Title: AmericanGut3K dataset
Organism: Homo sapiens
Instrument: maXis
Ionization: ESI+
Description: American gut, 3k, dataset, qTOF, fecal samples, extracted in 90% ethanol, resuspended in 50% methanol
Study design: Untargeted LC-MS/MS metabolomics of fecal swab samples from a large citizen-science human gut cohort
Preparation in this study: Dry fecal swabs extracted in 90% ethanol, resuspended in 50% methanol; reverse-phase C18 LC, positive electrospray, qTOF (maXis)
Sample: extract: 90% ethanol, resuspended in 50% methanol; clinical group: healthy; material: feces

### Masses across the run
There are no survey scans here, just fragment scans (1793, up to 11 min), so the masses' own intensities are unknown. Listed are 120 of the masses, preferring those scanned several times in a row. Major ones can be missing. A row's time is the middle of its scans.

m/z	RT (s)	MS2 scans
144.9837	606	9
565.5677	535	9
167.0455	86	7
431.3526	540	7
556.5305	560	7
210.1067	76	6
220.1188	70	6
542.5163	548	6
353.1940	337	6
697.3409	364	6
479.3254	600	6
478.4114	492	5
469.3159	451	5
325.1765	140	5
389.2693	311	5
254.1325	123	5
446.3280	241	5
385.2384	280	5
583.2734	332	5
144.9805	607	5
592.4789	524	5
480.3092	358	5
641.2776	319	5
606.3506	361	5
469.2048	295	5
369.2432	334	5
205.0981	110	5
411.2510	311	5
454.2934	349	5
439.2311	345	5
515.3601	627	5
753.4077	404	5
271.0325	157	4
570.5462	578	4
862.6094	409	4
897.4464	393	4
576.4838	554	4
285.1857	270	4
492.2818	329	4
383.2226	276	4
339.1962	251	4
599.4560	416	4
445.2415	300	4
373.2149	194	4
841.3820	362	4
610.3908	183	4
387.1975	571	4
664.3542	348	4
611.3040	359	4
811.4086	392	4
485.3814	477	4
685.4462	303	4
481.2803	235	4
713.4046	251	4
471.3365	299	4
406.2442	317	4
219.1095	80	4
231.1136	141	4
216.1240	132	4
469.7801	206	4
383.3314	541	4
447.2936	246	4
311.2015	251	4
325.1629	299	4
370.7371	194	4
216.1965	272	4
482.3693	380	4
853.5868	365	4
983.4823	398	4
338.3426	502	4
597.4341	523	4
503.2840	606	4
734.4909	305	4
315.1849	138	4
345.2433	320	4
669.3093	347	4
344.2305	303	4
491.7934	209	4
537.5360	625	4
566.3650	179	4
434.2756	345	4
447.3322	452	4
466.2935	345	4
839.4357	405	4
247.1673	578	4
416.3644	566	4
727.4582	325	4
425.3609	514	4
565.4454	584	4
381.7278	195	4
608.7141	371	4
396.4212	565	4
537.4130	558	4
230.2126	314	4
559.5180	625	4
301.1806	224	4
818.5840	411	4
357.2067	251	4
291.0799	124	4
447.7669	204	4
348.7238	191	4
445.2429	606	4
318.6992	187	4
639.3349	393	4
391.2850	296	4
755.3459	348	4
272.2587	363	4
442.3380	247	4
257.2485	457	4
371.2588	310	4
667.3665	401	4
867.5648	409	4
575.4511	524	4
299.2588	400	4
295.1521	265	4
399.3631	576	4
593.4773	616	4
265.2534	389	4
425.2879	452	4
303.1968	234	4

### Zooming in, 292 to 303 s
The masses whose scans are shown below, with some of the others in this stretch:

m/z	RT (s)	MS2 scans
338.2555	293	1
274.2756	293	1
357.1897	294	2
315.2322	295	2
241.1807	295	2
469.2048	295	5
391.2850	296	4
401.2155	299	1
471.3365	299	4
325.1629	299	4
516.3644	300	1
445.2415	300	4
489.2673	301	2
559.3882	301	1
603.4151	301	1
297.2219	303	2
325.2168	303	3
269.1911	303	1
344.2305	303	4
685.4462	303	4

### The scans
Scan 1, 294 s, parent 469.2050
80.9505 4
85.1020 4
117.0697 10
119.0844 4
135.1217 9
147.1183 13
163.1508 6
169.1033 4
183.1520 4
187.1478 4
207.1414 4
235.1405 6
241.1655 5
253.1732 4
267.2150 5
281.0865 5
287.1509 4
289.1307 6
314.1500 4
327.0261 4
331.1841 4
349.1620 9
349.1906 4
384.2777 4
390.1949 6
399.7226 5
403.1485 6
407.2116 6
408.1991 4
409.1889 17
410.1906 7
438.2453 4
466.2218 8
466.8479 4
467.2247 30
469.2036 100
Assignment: Ion formula probably C21H34NaO10+. This scan alone may not settle the call.

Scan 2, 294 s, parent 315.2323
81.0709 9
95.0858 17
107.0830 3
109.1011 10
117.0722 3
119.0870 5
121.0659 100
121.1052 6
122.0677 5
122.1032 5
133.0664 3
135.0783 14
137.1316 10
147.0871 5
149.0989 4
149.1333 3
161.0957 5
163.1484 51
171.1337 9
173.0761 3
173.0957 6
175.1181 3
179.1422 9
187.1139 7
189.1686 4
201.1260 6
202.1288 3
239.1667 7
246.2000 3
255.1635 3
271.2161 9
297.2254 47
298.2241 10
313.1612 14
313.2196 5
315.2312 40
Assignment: Likely formula C21H30O2 ([M+H]+, ion C21H31O2+). This scan alone may not settle the call. Estimated probability 0.75.
Ranked candidates for C21H30O2 [M+H]+:
CCC1(O)CCC2C3CCC4=CC(=O)C=CC4(C)C3CCC21C 12%
17beta-Hydroxy-7alpha,17-dimethylandrosta-1,4-dien-3-one, CC1CC2=CC(=O)C=CC2(C)C2CCC3(C)C(CCC3(C)O)C12 8%
not listed 80%

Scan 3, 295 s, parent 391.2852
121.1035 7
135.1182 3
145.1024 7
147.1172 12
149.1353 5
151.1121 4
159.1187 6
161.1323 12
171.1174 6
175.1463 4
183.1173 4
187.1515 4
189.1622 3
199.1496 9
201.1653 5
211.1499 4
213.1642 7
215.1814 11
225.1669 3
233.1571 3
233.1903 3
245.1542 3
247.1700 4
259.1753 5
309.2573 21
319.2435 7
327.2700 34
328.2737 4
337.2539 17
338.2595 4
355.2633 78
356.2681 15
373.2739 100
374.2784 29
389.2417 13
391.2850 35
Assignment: Mass differences fit 3 H2O to 337.2539, CH2O2 + H2O to 327.2700. [M+H]+ of C24H38O4; best candidate, uncertain: 12-Ketolithocholic acid, CC(CCC(=O)O)C1CCC2C3CCC4CC(O)CCC4(C)C3CC(=O)C12C. Estimated probability 0.58. Likely class: Steroids and steroid derivatives.
Ranked candidates for C24H38O4 [M+H]+:
12-Ketolithocholic acid, CC(CCC(=O)O)C1CCC2C3CCC4CC(O)CCC4(C)C3CC(=O)C12C 58%
CC(CCC(=O)O)C1CCC2C3CCC4CCCCC4(C)C3C(=O)C(O)C12C 7%
3beta-Hydroxy-11-oxo-5beta-cholan-24-oic Acid, CC(CCC(=O)O)C1CCC2C3CCC4CC(O)CCC4(C)C3C(=O)CC12C 4%
3a,7k-chenodeoxy-cholic-acid, CC(CCC(=O)O)C1CCC2C3C(=O)CC4CC(O)CCC4(C)C3CCC12C 4%
7beta-Hydroxy-12-oxo-5beta-cholan-24-oic Acid, CC(CCC(=O)O)C1CCC2C3C(O)CC4CCCCC4(C)C3CC(=O)C12C 4%
not listed 23%

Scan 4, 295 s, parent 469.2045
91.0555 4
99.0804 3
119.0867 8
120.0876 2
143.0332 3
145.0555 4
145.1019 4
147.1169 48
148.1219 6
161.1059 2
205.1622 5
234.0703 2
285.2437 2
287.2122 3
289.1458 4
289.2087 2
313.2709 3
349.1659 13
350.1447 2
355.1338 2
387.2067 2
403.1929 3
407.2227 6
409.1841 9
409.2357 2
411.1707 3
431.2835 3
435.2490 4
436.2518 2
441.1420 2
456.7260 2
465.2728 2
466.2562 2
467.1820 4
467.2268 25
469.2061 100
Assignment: Mass differences fit C2H4O2 to 409.1841. Ion formula probably C21H34NaO10+. This scan alone may not settle the call. Estimated probability 0.80.

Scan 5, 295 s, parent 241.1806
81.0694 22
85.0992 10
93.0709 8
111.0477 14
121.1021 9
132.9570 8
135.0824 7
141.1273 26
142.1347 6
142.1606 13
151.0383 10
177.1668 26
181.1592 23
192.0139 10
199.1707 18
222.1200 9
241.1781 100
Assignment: Mass differences fit C2H2O to 199.1707, C2H4O2 to 181.1592. Small ions: 121.1021 C9H13+, 93.0709 C7H9+. No formula scored well. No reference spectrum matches.

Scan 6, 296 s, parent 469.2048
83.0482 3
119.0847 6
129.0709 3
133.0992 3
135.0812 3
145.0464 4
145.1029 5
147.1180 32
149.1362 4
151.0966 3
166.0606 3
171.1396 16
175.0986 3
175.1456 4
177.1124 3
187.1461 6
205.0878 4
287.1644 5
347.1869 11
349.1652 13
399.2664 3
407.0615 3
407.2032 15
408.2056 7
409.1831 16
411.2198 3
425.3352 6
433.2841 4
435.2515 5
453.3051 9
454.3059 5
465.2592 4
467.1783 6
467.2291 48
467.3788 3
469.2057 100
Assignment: Ion formula probably C21H34NaO10+. This scan alone may not settle the call. Estimated probability 0.76.

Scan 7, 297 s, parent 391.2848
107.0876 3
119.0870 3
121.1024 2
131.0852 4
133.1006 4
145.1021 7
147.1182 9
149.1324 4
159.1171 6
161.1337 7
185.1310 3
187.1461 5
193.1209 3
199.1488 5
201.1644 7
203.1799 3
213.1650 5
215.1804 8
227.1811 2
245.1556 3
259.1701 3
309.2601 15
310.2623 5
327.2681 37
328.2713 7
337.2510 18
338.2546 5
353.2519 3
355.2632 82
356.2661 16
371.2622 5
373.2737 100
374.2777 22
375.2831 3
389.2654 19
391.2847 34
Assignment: [M+H]+ of C24H38O4; best candidate, uncertain: 12-Ketolithocholic acid, CC(CCC(=O)O)C1CCC2C3CCC4CC(O)CCC4(C)C3CC(=O)C12C. Estimated probability 0.59. Likely class: Steroids and steroid derivatives.
Ranked candidates for C24H38O4 [M+H]+:
12-Ketolithocholic acid, CC(CCC(=O)O)C1CCC2C3CCC4CC(O)CCC4(C)C3CC(=O)C12C 59%
CC(CCC(=O)O)C1CCC2C3CCC4CCCCC4(C)C3C(=O)C(O)C12C 7%
3beta-Hydroxy-11-oxo-5beta-cholan-24-oic Acid, CC(CCC(=O)O)C1CCC2C3CCC4CC(O)CCC4(C)C3C(=O)CC12C 4%
3a,7k-chenodeoxy-cholic-acid, CC(CCC(=O)O)C1CCC2C3C(=O)CC4CC(O)CCC4(C)C3CCC12C 4%
7beta-Hydroxy-12-oxo-5beta-cholan-24-oic Acid, CC(CCC(=O)O)C1CCC2C3C(O)CC4CCCCC4(C)C3CC(=O)C12C 4%
not listed 22%

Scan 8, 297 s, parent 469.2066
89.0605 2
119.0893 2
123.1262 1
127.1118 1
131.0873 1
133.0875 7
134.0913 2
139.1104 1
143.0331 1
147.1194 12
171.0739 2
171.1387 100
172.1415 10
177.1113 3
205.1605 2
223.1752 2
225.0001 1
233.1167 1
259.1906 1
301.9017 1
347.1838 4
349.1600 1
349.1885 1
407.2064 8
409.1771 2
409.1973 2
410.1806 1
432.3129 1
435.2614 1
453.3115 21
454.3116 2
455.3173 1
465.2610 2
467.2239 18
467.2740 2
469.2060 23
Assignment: Ion formula probably C21H34NaO10+. This scan alone may not settle the call. Estimated probability 0.80.

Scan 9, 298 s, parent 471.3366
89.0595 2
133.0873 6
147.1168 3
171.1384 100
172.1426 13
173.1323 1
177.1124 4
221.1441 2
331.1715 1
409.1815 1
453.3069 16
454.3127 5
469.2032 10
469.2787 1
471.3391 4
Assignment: Small ions: 133.0873 C6H13O3+. Tentative formulas, best first: C24H47N4O3S+, score 0.20. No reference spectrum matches.

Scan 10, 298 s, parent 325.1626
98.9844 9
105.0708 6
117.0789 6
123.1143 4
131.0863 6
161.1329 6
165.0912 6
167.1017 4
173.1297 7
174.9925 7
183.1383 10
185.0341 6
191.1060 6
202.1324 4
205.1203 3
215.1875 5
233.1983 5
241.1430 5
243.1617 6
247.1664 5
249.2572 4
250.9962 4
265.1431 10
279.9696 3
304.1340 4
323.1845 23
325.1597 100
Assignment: Mass differences fit C2H4O2 to 265.1431. Small ions: 161.1329 C12H17+, 131.0863 C10H11+, 105.0708 C8H9+. No formula scored well. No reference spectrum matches.

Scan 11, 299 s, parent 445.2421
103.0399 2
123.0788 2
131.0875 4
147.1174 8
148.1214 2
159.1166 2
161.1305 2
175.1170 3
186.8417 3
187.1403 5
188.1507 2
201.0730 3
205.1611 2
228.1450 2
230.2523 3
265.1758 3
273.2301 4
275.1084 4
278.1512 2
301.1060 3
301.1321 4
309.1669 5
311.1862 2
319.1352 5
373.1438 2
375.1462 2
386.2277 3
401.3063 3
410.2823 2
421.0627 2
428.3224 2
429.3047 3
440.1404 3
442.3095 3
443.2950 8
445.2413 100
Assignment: Ion formula probably C20H38NaO9+. This scan alone may not settle the call.

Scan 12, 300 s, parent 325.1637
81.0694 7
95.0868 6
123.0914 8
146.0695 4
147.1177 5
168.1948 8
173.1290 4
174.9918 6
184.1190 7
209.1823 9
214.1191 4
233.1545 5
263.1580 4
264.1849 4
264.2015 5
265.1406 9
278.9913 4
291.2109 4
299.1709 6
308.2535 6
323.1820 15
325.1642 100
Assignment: Ion formula probably C15H26NaO6+. This scan alone may not settle the call.

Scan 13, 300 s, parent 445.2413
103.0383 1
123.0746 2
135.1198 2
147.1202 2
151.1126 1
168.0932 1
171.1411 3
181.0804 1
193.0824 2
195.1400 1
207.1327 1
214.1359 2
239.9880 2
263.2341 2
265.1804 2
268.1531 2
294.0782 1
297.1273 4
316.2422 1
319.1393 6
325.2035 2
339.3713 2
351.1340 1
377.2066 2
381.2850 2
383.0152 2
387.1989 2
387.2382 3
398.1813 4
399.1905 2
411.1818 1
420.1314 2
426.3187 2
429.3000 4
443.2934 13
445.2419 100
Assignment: Mass differences fit C6H12O6 to 265.1804. Ion formula probably C20H38NaO9+. This scan alone may not settle the call.

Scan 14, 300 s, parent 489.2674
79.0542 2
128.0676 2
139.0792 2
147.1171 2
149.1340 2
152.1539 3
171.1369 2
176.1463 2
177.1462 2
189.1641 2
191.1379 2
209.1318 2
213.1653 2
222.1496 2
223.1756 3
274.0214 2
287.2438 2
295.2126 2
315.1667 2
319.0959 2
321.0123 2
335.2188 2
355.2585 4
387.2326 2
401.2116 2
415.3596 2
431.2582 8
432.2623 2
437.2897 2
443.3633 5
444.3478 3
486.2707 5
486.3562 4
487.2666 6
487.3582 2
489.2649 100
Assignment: Small ions: 149.1340 C11H17+, 147.1171 C11H15+, 79.0542 C6H7+. No formula scored well. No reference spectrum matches.

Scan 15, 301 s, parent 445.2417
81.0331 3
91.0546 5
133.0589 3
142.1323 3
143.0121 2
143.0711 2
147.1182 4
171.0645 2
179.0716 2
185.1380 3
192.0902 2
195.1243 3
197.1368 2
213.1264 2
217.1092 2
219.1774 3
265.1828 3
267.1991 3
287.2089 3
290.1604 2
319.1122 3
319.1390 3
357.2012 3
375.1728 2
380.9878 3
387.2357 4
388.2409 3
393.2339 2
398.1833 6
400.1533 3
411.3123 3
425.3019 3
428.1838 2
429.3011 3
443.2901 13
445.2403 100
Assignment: Ion formula probably C20H38NaO9+. This scan alone may not settle the call.

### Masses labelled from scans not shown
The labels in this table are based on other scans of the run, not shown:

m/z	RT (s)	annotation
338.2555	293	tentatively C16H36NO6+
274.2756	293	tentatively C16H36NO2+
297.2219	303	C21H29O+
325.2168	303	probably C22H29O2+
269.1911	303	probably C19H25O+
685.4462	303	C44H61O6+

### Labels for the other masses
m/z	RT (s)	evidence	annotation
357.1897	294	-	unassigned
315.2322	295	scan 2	probably C21H30O2 [M+H]+
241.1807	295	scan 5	unassigned
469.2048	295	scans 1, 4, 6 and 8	tentatively C21H34NaO10+
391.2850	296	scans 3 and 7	tentatively 12-Ketolithocholic acid, C24H38O4 [M+H]+
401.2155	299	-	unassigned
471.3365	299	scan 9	unassigned
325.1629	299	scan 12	tentatively C15H26NaO6+
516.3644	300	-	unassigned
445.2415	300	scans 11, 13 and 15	tentatively C20H38NaO9+
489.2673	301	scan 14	unassigned
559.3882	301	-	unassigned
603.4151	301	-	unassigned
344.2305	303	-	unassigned